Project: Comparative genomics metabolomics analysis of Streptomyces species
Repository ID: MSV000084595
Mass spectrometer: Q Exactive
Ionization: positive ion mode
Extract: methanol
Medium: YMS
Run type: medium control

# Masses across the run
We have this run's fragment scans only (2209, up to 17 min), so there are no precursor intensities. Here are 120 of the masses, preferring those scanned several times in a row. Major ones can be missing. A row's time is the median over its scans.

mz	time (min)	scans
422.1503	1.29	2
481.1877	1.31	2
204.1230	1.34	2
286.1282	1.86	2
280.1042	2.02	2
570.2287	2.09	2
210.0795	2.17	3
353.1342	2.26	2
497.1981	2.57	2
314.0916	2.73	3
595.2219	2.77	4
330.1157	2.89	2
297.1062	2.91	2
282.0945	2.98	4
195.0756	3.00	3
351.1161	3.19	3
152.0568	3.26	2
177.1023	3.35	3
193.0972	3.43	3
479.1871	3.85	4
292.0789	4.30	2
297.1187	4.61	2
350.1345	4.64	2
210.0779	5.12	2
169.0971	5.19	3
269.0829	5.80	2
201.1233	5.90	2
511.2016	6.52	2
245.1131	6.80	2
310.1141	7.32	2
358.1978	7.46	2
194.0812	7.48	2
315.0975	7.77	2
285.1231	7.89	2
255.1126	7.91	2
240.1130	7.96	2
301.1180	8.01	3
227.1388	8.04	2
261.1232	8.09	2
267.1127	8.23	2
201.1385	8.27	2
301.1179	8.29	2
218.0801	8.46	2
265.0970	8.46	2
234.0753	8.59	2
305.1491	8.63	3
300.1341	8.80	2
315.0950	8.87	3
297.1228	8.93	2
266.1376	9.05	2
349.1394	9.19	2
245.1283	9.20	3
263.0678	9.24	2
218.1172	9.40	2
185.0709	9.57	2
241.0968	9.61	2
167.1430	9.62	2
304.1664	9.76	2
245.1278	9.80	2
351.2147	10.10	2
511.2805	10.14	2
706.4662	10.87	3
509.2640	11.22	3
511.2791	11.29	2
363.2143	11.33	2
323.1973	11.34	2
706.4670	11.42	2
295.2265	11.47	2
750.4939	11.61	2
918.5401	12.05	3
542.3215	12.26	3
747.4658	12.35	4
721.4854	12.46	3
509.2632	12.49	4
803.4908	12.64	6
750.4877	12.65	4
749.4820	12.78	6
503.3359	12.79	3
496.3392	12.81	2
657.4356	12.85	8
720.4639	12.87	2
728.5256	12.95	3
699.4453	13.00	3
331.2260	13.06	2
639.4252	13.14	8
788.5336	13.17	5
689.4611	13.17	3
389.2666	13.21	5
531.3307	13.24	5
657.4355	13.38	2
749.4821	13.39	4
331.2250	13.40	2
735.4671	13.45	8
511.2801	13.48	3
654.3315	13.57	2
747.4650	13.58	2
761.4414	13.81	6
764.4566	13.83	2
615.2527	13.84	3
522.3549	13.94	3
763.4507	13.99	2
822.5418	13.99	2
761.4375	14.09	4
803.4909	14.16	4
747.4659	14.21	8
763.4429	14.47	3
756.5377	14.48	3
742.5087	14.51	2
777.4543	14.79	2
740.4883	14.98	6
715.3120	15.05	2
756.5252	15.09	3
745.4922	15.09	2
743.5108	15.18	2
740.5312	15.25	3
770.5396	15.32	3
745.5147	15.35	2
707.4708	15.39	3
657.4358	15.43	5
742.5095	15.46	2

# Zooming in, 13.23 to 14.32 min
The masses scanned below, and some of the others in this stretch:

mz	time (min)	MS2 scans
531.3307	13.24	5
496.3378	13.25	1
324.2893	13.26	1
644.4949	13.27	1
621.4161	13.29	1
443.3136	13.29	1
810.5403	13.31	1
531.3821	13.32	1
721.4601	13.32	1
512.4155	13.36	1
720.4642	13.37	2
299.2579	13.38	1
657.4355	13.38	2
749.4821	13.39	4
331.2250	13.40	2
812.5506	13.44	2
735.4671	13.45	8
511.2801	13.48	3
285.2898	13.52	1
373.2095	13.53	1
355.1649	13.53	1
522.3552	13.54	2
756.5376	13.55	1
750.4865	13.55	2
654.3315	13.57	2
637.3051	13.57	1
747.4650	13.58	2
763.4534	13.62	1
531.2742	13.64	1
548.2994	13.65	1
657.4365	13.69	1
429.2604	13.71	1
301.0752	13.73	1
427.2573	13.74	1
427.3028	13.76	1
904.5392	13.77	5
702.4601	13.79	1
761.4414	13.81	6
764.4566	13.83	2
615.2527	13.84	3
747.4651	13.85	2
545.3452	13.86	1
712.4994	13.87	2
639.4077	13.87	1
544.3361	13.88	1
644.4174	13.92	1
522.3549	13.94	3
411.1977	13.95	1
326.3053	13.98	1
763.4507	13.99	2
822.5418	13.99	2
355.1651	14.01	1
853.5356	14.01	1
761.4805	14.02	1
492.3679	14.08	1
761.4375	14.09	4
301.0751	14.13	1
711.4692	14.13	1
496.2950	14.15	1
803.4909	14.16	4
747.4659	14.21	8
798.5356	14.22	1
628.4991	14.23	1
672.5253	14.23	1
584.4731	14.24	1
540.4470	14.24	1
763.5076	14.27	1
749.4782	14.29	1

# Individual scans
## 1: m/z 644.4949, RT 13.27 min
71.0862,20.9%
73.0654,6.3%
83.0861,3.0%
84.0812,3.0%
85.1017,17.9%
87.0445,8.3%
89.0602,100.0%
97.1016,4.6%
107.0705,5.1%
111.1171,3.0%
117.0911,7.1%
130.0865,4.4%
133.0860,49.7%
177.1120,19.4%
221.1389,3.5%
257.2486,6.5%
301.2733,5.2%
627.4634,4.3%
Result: Tentatively CCCCCCCCCCCCOCCOCCOCCOCCOCCOCCOCCOCCOCCOCCO or a related isomer (C32H66O11, [M+NH4]+).
Peak formulas, by exact mass:
71.0862: C5H11+
73.0654: C4H9O+
85.1017: C6H13+
87.0445: C4H7O2+
89.0602: C4H9O2+
97.1016: C7H13+
107.0705: C4H11O3+
117.0911: C6H13O2+
133.0860: C6H13O3+
177.1120: C8H17O4+
257.2486: C16H33O2+
301.2733: C18H37O3+

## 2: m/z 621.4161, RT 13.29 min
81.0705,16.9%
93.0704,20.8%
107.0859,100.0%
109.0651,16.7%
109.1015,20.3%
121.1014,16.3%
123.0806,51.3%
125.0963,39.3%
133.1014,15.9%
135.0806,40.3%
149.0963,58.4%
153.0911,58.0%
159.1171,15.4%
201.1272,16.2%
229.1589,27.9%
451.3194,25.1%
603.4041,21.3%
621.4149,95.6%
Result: Small ions: 159.1171 C12H15+, 149.0963 C10H13O+, 135.0806 C9H11O+, 133.1014 C10H13+, 125.0963 C8H13O+, 123.0806 C8H11O+, 121.1014 C9H13+, 109.1015 C8H13+, 109.0651 C7H9O+, 107.0859 C8H11+, 93.0704 C7H9+. Formula candidates: C39H57O6+ 0.46; C40H53N4O2+ 0.21. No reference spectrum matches. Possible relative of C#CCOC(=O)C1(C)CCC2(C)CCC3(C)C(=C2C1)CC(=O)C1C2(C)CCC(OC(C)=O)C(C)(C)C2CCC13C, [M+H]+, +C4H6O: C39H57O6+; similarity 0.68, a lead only.

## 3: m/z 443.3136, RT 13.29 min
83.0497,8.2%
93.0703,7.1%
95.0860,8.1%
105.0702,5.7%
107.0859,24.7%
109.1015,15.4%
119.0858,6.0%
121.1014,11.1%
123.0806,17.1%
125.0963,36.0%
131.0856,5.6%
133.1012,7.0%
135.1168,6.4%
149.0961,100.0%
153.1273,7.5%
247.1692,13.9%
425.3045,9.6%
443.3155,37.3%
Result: Composition C28H43O4+; not identified further.
Peak formulas, by exact mass:
83.0497: C5H7O+
93.0703: C7H9+
95.0860: C7H11+
105.0702: C8H9+
107.0859: C8H11+
109.1015: C8H13+
119.0858: C9H11+
121.1014: C9H13+
123.0806: C8H11O+
125.0963: C8H13O+
131.0856: C10H11+
133.1012: C10H13+
135.1168: C10H15+
149.0961: C10H13O+
153.1273: C10H17O+
247.1692: C16H23O2+
425.3045: C28H41O3+ (loss of H2O)
443.3155: C28H43O4+ (precursor)

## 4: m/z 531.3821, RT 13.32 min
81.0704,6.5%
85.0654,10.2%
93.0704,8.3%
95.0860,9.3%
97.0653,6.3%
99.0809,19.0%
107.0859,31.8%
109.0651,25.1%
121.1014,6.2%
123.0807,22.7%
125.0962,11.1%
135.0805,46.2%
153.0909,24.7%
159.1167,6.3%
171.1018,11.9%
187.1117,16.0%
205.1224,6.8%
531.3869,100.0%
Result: Small ions: 171.1018 C9H15O3+, 159.1167 C12H15+, 135.0805 C9H11O+, 125.0962 C8H13O+, 123.0807 C8H11O+, 121.1014 C9H13+, 109.0651 C7H9O+, 107.0859 C8H11+, 99.0809 C6H11O+, 97.0653 C6H9O+, 95.0860 C7H11+, 93.0704 C7H9+, 85.0654 C5H9O+, 81.0704 C6H9+. Formula candidates: C36H51O3+ 0.34. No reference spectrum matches.

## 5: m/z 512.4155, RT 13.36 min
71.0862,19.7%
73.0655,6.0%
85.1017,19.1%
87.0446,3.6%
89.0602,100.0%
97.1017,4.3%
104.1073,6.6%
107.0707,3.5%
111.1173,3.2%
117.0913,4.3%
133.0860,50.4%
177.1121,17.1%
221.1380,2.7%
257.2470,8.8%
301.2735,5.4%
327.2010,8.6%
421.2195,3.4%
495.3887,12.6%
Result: Composition C26H58NO8+; not identified further.
Peak formulas, by exact mass:
71.0862: C5H11+
73.0655: C4H9O+
85.1017: C6H13+
89.0602: C4H9O2+
97.1017: C7H13+
117.0913: C6H13O2+
133.0860: C6H13O3+
177.1121: C8H17O4+
257.2470: C16H33O2+
327.2010: C14H31O8+
495.3887: C26H55O8+ (loss of NH3)

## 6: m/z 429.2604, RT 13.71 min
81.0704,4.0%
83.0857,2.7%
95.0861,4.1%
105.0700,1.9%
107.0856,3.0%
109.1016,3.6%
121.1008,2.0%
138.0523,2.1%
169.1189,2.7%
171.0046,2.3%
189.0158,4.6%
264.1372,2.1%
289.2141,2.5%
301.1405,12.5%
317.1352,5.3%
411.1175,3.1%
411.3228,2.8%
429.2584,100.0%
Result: Small ions: 109.1016 C8H13+, 107.0856 C8H11+, 105.0700 C8H9+, 95.0861 C7H11+, 83.0857 C6H11+, 81.0704 C6H9+. Formula: undetermined. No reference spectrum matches.

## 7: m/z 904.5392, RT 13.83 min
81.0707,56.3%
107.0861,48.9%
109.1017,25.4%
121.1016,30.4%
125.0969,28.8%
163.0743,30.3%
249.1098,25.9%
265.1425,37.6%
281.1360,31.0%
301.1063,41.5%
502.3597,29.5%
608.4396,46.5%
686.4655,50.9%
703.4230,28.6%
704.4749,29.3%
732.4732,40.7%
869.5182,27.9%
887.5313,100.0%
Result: Small ions: 121.1016 C9H13+, 109.1017 C8H13+, 107.0861 C8H11+. Formula: undetermined. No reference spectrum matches.

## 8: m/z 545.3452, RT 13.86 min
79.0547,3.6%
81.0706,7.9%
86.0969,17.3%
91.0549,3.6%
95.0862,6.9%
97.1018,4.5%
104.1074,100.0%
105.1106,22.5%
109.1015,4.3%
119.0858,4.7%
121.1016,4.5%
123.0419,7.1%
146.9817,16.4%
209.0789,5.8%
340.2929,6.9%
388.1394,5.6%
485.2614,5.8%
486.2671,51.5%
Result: Small ions: 104.1074 C5H14NO+, 86.0969 C5H12N+. Commonly read as 104.1074 (choline), 86.0969 (leucine or isoleucine immonium), though other structures fit. Formula: undetermined. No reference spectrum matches.

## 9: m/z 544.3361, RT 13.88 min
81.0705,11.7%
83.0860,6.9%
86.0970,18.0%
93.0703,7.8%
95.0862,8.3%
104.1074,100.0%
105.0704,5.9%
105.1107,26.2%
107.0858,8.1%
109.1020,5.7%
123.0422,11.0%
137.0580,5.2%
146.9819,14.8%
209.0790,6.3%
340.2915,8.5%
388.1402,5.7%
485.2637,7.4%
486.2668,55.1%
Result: C26H52NNaO7P+; most likely C26H52NO7P as [M+Na]+. No structure assigned. Class: Glycerophospholipids.
Peak formulas, by exact mass:
81.0705: C6H9+
83.0860: C6H11+
86.0970: C5H12N+
93.0703: C7H9+
95.0862: C7H11+
104.1074: C5H14NO+
105.0704: C8H9+
107.0858: C8H11+
109.1020: C8H13+
123.0422: C5H8NaO2+
137.0580: C6H10NaO2+
146.9819: C2H5NaO4P+
209.0790: C9H14NaO4+
485.2637: C23H43NaO7P+ (loss of C3H9N)

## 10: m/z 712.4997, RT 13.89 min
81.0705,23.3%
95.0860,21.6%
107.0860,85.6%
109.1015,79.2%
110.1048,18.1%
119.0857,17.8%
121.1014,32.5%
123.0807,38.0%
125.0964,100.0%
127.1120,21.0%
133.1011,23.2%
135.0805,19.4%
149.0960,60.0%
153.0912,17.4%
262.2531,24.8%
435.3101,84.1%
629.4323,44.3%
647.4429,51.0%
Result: Composition C39H70NO10+; not identified further.
Peak formulas, by exact mass:
81.0705: C6H9+
95.0860: C7H11+
107.0860: C8H11+
109.1015: C8H13+
119.0857: C9H11+
121.1014: C9H13+
123.0807: C8H11O+
125.0964: C8H13O+
127.1120: C8H15O+
133.1011: C10H13+
135.0805: C9H11O+
149.0960: C10H13O+
153.0912: C9H13O2+
262.2531: C18H32N+
435.3101: C26H43O5+

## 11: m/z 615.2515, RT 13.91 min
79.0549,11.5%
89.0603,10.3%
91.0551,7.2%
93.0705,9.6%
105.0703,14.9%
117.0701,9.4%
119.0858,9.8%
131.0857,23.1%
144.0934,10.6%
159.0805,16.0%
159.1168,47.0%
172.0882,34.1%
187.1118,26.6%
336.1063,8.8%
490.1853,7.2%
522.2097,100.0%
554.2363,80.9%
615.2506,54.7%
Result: Formula only (level 4): C29H40N2O11, [M+Na]+.
Peak formulas, by exact mass:
79.0549: C6H7+
89.0603: C4H9O2+
91.0551: C7H7+
93.0705: C7H9+
105.0703: C8H9+
117.0701: C9H9+
119.0858: C9H11+
131.0857: C10H11+
144.0934: C11H12+•
159.0805: C11H11O+
159.1168: C12H15+
172.0882: C12H12O+•
187.1118: C13H15O+
336.1063: C14H19NNaO7+
522.2097: C27H33NNaO8+ (loss of C2H7NO3)
554.2363: C28H37NNaO9+ (loss of CH3NO2)
615.2506: C29H40N2NaO11+ (precursor)

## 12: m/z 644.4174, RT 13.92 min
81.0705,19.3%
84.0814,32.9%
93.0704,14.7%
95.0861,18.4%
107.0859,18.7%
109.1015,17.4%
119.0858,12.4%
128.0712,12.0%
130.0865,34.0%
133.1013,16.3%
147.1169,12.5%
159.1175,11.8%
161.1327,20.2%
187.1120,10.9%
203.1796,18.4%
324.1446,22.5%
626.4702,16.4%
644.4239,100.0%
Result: Small ions: 161.1327 C12H17+, 159.1175 C12H15+, 147.1169 C11H15+, 133.1013 C10H13+, 130.0865 C6H12NO2+, 128.0712 C6H10NO2+, 119.0858 C9H11+, 109.1015 C8H13+, 107.0859 C8H11+, 95.0861 C7H11+, 93.0704 C7H9+. Formula: undetermined. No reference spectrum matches.

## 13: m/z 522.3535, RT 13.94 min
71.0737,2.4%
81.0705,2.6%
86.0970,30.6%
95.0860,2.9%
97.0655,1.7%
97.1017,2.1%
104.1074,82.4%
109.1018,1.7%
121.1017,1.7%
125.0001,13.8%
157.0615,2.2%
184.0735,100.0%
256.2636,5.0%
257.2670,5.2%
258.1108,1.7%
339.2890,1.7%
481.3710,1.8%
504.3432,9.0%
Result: Elutes with scan 9, and the two masses fit one molecule, C26H52NO7P, as [M+Na]+ there and [M+H]+ here. Lipid: LPC 18:1 (C26H52NO7P, [M+H]+).
Peak formulas, by exact mass:
86.0970: C5H12N+
104.1074: C5H14NO+
125.0001: C2H6O4P+
184.0735: C5H15NO4P+
256.2636: C16H34NO+

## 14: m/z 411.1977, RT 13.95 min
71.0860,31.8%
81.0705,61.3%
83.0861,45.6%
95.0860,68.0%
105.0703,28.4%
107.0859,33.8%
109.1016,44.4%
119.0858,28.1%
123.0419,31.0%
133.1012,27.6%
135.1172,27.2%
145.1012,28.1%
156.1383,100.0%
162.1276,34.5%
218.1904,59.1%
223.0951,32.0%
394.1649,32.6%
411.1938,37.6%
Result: Small ions: 162.1276 C11H16N+, 156.1383 C9H18NO+, 145.1012 C11H13+, 135.1172 C10H15+, 133.1012 C10H13+, 119.0858 C9H11+, 109.1016 C8H13+, 107.0859 C8H11+, 105.0703 C8H9+, 95.0860 C7H11+, 71.0860 C5H11+. Formula: undetermined. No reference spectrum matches.

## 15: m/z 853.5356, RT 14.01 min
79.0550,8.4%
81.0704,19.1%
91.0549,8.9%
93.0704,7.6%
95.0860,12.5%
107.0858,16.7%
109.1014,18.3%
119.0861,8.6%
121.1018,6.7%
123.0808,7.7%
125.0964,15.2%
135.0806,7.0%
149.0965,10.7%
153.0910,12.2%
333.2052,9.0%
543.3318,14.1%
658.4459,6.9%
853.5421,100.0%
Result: Small ions: 149.0965 C10H13O+, 135.0806 C9H11O+, 125.0964 C8H13O+, 123.0808 C8H11O+, 121.1018 C9H13+, 119.0861 C9H11+, 109.1014 C8H13+, 107.0858 C8H11+, 95.0860 C7H11+, 93.0704 C7H9+, 81.0704 C6H9+. Formula: undetermined. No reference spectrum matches.

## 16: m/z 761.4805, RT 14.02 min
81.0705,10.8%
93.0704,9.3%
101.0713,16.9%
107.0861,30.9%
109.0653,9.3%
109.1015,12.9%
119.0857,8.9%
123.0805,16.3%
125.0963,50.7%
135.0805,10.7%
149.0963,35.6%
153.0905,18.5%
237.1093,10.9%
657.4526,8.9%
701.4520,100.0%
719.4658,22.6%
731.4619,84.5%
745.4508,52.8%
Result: Composition C41H70NaO11+; not identified further. Another ion of the same compound would help confirm this.
Peak formulas, by exact mass:
81.0705: C6H9+
93.0704: C7H9+
107.0861: C8H11+
109.0653: C7H9O+
109.1015: C8H13+
119.0857: C9H11+
123.0805: C8H11O+
125.0963: C8H13O+
135.0805: C9H11O+
149.0963: C10H13O+
153.0905: C9H13O2+
237.1093: C11H18NaO4+
745.4508: C40H66NaO11+ (loss of CH4)

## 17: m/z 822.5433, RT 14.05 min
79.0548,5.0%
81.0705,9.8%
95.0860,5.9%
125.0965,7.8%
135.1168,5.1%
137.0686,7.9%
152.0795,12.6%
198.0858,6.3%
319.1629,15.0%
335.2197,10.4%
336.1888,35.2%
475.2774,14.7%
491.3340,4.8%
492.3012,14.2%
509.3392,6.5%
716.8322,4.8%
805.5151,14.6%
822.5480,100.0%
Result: Small ions: 135.1168 C10H15+, 125.0965 C8H13O+, 95.0860 C7H11+, 81.0705 C6H9+. Formula: undetermined. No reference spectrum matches.

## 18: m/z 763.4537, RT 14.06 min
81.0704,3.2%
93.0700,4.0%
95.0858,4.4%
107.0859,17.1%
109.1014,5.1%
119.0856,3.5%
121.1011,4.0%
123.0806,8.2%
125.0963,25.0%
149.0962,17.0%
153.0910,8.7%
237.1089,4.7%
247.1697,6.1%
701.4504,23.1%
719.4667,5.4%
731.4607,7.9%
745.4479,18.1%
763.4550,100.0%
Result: Neutral losses: CO2 to 719.4667. Small ions: 149.0962 C10H13O+, 125.0963 C8H13O+, 123.0806 C8H11O+, 121.1011 C9H13+, 119.0856 C9H11+, 109.1014 C8H13+, 107.0859 C8H11+, 95.0858 C7H11+, 93.0700 C7H9+, 81.0704 C6H9+. Formula: undetermined. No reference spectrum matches.

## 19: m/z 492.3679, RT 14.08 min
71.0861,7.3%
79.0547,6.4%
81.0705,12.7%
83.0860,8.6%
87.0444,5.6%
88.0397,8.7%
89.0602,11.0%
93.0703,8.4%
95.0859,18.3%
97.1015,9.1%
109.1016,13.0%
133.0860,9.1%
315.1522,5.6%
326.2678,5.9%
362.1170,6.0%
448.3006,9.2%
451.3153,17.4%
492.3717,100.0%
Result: Best ion formula, uncertain: C29H50NO5+.
Peak formulas, by exact mass:
71.0861: C5H11+
79.0547: C6H7+
81.0705: C6H9+
83.0860: C6H11+
87.0444: C4H7O2+
88.0397: C3H6NO2+
93.0703: C7H9+
95.0859: C7H11+
97.1015: C7H13+
109.1016: C8H13+
492.3717: C29H50NO5+ (precursor)

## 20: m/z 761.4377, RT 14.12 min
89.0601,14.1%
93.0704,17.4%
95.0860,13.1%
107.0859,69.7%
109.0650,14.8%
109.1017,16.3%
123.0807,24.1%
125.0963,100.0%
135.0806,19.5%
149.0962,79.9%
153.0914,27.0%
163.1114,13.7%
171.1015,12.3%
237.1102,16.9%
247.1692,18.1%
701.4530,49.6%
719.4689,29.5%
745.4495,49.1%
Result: Small ions: 171.1015 C9H15O3+, 153.0914 C9H13O2+, 149.0962 C10H13O+, 135.0806 C9H11O+, 125.0963 C8H13O+, 123.0807 C8H11O+, 109.1017 C8H13+, 109.0650 C7H9O+, 107.0859 C8H11+, 95.0860 C7H11+, 93.0704 C7H9+, 89.0601 C4H9O2+. Formula: undetermined. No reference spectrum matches.

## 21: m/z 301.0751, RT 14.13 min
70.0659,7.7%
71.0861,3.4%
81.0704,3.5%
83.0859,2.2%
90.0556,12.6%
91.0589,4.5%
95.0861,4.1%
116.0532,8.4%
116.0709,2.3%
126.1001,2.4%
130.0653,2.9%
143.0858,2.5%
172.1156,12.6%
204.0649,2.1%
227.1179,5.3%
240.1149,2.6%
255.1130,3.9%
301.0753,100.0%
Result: Small ions: 143.0858 C11H11+, 130.0653 C9H8N+, 95.0861 C7H11+, 83.0859 C6H11+, 81.0704 C6H9+. Commonly read as 130.0653 (indole methylene), though other structures fit. Formula: undetermined. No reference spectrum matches.

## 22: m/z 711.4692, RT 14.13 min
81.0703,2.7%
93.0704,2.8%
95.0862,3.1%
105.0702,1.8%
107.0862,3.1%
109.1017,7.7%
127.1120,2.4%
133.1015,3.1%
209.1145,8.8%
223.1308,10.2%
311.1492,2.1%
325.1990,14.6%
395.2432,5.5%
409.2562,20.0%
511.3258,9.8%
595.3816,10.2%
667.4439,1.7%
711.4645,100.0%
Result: Small ions: 133.1015 C10H13+, 127.1120 C8H15O+, 109.1017 C8H13+, 105.0702 C8H9+, 93.0704 C7H9+, 81.0703 C6H9+. Formula: undetermined. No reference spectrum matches.

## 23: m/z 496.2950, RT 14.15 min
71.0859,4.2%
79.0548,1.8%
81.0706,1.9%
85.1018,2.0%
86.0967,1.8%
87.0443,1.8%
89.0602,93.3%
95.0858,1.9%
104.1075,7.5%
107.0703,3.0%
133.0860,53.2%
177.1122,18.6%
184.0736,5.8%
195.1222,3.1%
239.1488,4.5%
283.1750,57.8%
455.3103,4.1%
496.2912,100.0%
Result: Small ions: 133.0860 C6H13O3+, 104.1075 C5H14NO+, 89.0602 C4H9O2+. Commonly read as 133.0860 (polyethylene glycol unit), 89.0602 (polyethylene glycol unit), though other structures fit. Formula: undetermined. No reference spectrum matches.

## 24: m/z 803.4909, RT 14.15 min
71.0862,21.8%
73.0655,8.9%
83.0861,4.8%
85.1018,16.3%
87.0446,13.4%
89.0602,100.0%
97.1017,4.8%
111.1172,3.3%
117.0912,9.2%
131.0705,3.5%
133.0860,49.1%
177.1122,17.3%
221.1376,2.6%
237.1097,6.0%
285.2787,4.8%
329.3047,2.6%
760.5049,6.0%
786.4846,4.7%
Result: C43H72NaO12+; most likely C43H72O12 as [M+Na]+. No structure assigned. Another ion of the same compound would help confirm this.
Peak formulas, by exact mass:
71.0862: C5H11+
73.0655: C4H9O+
83.0861: C6H11+
85.1018: C6H13+
87.0446: C4H7O2+
97.1017: C7H13+
117.0912: C6H13O2+
237.1097: C11H18NaO4+
285.2787: C18H37O2+

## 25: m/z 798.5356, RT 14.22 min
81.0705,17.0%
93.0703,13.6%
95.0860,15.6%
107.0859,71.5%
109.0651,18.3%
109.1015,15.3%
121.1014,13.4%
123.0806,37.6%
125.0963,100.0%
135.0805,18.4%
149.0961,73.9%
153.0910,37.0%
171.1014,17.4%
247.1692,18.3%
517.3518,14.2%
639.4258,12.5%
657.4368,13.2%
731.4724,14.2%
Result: Elutes with scan 24, and together they fit one molecule, C43H72O12, as [M+Na]+ there and [M+NH4]+ here. Tentatively CCC(=O)OC1(CO)OC(C2CC(C)C(C3(C)CCC(C4(C)CC(C)C5(OC(CC6CCC(C)C(C(C)C(=O)O)O6)CC(OC)C5C)O4)O3)O2)C(C)CC1C or a related isomer (C43H72O12, [M+NH4]+).
Peak formulas, by exact mass:
81.0705: C6H9+
93.0703: C7H9+
95.0860: C7H11+
107.0859: C8H11+
109.0651: C7H9O+
109.1015: C8H13+
121.1014: C9H13+
123.0806: C8H11O+
125.0963: C8H13O+
135.0805: C9H11O+
149.0961: C10H13O+
153.0910: C9H13O2+
171.1014: C9H15O3+
247.1692: C16H23O2+
517.3518: C31H49O6+
731.4724: C42H67O10+

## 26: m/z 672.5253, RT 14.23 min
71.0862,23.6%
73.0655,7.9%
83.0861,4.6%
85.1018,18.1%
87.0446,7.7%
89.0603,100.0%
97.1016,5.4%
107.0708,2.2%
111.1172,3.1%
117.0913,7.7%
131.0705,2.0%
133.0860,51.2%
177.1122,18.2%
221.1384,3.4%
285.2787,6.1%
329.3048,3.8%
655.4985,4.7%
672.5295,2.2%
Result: Tentatively CCCCCCCCCCCCCCOCCOCCOCCOCCOCCOCCOCCOCCOCCOCCO or a related isomer (C34H70O11, [M+NH4]+).
Peak formulas, by exact mass:
71.0862: C5H11+
73.0655: C4H9O+
83.0861: C6H11+
85.1018: C6H13+
87.0446: C4H7O2+
89.0603: C4H9O2+
97.1016: C7H13+
117.0913: C6H13O2+
133.0860: C6H13O3+
177.1122: C8H17O4+
285.2787: C18H37O2+
655.4985: C34H71O11+ (loss of NH3)
672.5295: C34H74NO11+ (precursor)

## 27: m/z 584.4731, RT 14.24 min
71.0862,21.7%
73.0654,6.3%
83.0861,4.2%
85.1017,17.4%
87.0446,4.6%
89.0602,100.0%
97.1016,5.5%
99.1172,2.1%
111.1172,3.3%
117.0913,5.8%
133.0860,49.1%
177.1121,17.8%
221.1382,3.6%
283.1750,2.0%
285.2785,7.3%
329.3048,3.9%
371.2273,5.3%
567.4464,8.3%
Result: Tentatively CCCCCCCCCCCCCCOCCOCCOCCOCCOCCOCCOCCOCCO or a related isomer (C30H62O9, [M+NH4]+). Class: Organooxygen compounds.
Peak formulas, by exact mass:
71.0862: C5H11+
73.0654: C4H9O+
83.0861: C6H11+
85.1017: C6H13+
87.0446: C4H7O2+
89.0602: C4H9O2+
97.1016: C7H13+
117.0913: C6H13O2+
133.0860: C6H13O3+
177.1121: C8H17O4+
285.2785: C18H37O2+
371.2273: C16H35O9+
567.4464: C30H63O9+ (loss of NH3)

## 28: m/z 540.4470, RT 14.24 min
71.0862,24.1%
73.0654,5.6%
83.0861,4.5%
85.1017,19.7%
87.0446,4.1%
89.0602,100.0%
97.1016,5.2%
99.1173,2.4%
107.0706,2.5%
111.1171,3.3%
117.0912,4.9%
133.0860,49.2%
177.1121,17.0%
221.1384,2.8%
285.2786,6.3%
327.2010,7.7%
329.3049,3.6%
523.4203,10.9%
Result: Tentatively CCCCCCCCCCCCCCOCCOCCOCCOCCOCCOCCOCCO or a related isomer (C28H58O8, [M+NH4]+).
Peak formulas, by exact mass:
71.0862: C5H11+
73.0654: C4H9O+
83.0861: C6H11+
85.1017: C6H13+
87.0446: C4H7O2+
97.1016: C7H13+
117.0912: C6H13O2+
285.2786: C18H37O2+
327.2010: C14H31O8+
523.4203: C28H59O8+ (loss of NH3)

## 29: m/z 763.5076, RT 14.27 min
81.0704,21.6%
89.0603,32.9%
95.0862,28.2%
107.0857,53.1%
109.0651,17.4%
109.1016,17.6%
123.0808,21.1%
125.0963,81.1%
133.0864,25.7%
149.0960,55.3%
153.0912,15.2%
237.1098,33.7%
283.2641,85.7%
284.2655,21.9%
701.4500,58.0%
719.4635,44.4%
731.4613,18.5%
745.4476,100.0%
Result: Small ions: 153.0912 C9H13O2+, 149.0960 C10H13O+, 133.0864 C6H13O3+, 125.0963 C8H13O+, 123.0808 C8H11O+, 109.1016 C8H13+, 109.0651 C7H9O+, 107.0857 C8H11+, 81.0704 C6H9+. Commonly read as 133.0864 (polyethylene glycol unit), though other structures fit. Formula: undetermined. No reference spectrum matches.

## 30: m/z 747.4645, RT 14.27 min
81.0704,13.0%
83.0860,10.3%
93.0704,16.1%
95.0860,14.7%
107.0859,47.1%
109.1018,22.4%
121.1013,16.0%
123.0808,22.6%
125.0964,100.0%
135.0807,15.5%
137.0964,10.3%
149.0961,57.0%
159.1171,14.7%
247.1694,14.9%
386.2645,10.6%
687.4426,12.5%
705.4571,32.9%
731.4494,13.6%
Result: Tentatively Nigericin, COC1CC(CC2CCC(C)C(C(C)C(=O)O)O2)OC2(OC(C)(C3CCC(C)(C4OC(C5OC(O)(CO)C(C)CC5C)CC4C)O3)CC2C)C1C or a related isomer (C40H68O11, [M+Na]+). Another ion of the same compound would help confirm this.
Peak formulas, by exact mass:
81.0704: C6H9+
83.0860: C6H11+
93.0704: C7H9+
95.0860: C7H11+
107.0859: C8H11+
109.1018: C8H13+
121.1013: C9H13+
123.0808: C8H11O+
125.0964: C8H13O+
135.0807: C9H11O+
137.0964: C9H13O+
149.0961: C10H13O+
159.1171: C12H15+
247.1694: C16H23O2+

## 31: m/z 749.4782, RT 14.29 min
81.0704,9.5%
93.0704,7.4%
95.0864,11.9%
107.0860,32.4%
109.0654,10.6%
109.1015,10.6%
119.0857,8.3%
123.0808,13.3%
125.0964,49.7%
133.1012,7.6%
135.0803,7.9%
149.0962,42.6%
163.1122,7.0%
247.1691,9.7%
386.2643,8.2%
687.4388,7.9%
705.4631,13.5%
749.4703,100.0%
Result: Small ions: 163.1122 C11H15O+, 149.0962 C10H13O+, 135.0803 C9H11O+, 133.1012 C10H13+, 125.0964 C8H13O+, 123.0808 C8H11O+, 119.0857 C9H11+, 109.1015 C8H13+, 109.0654 C7H9O+, 107.0860 C8H11+, 93.0704 C7H9+, 81.0704 C6H9+. Formula candidates: C49H65O6+ 0.29. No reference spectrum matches.

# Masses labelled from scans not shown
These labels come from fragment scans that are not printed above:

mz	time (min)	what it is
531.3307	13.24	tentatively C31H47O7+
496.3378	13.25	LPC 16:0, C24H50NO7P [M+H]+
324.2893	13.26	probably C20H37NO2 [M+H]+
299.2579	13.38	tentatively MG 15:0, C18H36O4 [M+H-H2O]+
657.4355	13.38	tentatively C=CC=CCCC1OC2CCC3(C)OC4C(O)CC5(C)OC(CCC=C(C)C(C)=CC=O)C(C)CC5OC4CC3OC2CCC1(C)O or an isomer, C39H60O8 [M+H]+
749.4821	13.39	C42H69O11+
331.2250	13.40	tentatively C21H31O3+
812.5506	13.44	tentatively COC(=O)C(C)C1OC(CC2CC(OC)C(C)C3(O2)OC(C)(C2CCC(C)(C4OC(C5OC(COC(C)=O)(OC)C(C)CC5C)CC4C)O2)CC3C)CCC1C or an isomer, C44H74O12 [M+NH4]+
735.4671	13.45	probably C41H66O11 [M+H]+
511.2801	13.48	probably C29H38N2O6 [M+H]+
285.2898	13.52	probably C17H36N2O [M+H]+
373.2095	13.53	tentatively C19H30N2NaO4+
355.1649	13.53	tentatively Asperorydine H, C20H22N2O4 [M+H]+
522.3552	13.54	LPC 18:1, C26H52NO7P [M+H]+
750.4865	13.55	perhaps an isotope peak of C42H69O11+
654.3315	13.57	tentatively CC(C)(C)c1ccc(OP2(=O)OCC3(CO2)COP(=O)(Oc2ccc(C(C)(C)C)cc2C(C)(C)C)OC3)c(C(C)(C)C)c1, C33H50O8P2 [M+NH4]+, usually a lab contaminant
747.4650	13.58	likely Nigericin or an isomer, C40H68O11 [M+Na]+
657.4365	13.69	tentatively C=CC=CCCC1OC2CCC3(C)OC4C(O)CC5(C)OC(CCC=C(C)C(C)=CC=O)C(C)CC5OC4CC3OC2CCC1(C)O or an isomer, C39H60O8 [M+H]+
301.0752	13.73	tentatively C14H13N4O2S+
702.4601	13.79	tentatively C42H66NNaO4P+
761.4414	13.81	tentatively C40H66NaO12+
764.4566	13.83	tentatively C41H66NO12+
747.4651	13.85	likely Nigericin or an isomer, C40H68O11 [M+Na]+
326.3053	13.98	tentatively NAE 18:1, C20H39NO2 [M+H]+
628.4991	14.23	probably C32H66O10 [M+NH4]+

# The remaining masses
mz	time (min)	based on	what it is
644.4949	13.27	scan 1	tentatively CCCCCCCCCCCCOCCOCCOCCOCCOCCOCCOCCOCCOCCOCCO or an isomer, C32H66O11 [M+NH4]+, usually a lab contaminant
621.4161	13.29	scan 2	no label
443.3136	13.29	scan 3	C28H43O4+
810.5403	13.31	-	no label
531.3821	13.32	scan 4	no label
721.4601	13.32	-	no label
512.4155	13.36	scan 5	C26H58NO8+
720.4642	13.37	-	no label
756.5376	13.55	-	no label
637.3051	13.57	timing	probably [M+H]+ of the molecule that gives 654.3315 (C33H50O8P2), usually a lab contaminant
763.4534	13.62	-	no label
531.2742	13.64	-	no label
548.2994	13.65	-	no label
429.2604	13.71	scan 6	no label
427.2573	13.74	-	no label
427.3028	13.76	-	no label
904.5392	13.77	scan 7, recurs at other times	no label (perhaps background, or a peak's tail)
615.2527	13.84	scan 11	probably C29H40N2O11 [M+Na]+
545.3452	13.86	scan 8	no label
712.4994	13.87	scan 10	C39H70NO10+
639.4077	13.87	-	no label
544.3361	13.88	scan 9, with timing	probably [M+Na]+ of the molecule that gives 522.3549 (LPC 18:1)
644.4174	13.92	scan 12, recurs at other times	no label (perhaps background, or a peak's tail)
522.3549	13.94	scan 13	LPC 18:1, C26H52NO7P [M+H]+
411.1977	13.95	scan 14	no label
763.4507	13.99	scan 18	no label
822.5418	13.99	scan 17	no label
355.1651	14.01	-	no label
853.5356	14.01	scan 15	no label
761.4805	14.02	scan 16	probably C41H70NaO11+
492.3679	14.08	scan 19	tentatively C29H50NO5+
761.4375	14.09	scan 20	no label
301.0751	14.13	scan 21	no label
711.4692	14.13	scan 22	no label
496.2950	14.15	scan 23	no label
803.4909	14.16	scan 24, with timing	probably [M+Na]+ of the molecule that gives 798.5356 (C43H72O12)
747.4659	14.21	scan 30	tentatively Nigericin or an isomer, C40H68O11 [M+Na]+
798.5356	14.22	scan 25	tentatively CCC(=O)OC1(CO)OC(C2CC(C)C(C3(C)CCC(C4(C)CC(C)C5(OC(CC6CCC(C)C(C(C)C(=O)O)O6)CC(OC)C5C)O4)O3)O2)C(C)CC1C or an isomer, C43H72O12 [M+NH4]+
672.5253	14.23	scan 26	tentatively CCCCCCCCCCCCCCOCCOCCOCCOCCOCCOCCOCCOCCOCCOCCO or an isomer, C34H70O11 [M+NH4]+, usually a lab contaminant
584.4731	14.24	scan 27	tentatively CCCCCCCCCCCCCCOCCOCCOCCOCCOCCOCCOCCOCCO or an isomer, C30H62O9 [M+NH4]+, usually a lab contaminant
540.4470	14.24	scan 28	tentatively CCCCCCCCCCCCCCOCCOCCOCCOCCOCCOCCOCCO or an isomer, C28H58O8 [M+NH4]+, usually a lab contaminant
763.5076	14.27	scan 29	no label
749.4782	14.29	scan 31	no label

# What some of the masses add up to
- At 13.57 min, 2 masses probably come from one molecule, tentatively CC(C)(C)c1ccc(OP2(=O)OCC3(CO2)COP(=O)(Oc2ccc(C(C)(C)C)cc2C(C)(C)C)OC3)c(C(C)(C)C)c1 (C33H50O8P2), usually a lab contaminant: 654.3315 [M+NH4]+ and 637.3051 [M+H]+.
- At 13.94 min, 2 masses probably come from one molecule, LPC 18:1 (C26H52NO7P): 522.3549 [M+H]+ and 544.3361 [M+Na]+.
- At 14.22 min, 2 masses probably come from one molecule, tentatively CCC(=O)OC1(CO)OC(C2CC(C)C(C3(C)CCC(C4(C)CC(C)C5(OC(CC6CCC(C)C(C(C)C(=O)O)O6)CC(OC)C5C)O4)O3)O2)C(C)CC1C or an isomer (C43H72O12): 798.5356 [M+NH4]+ and 803.4909 [M+Na]+.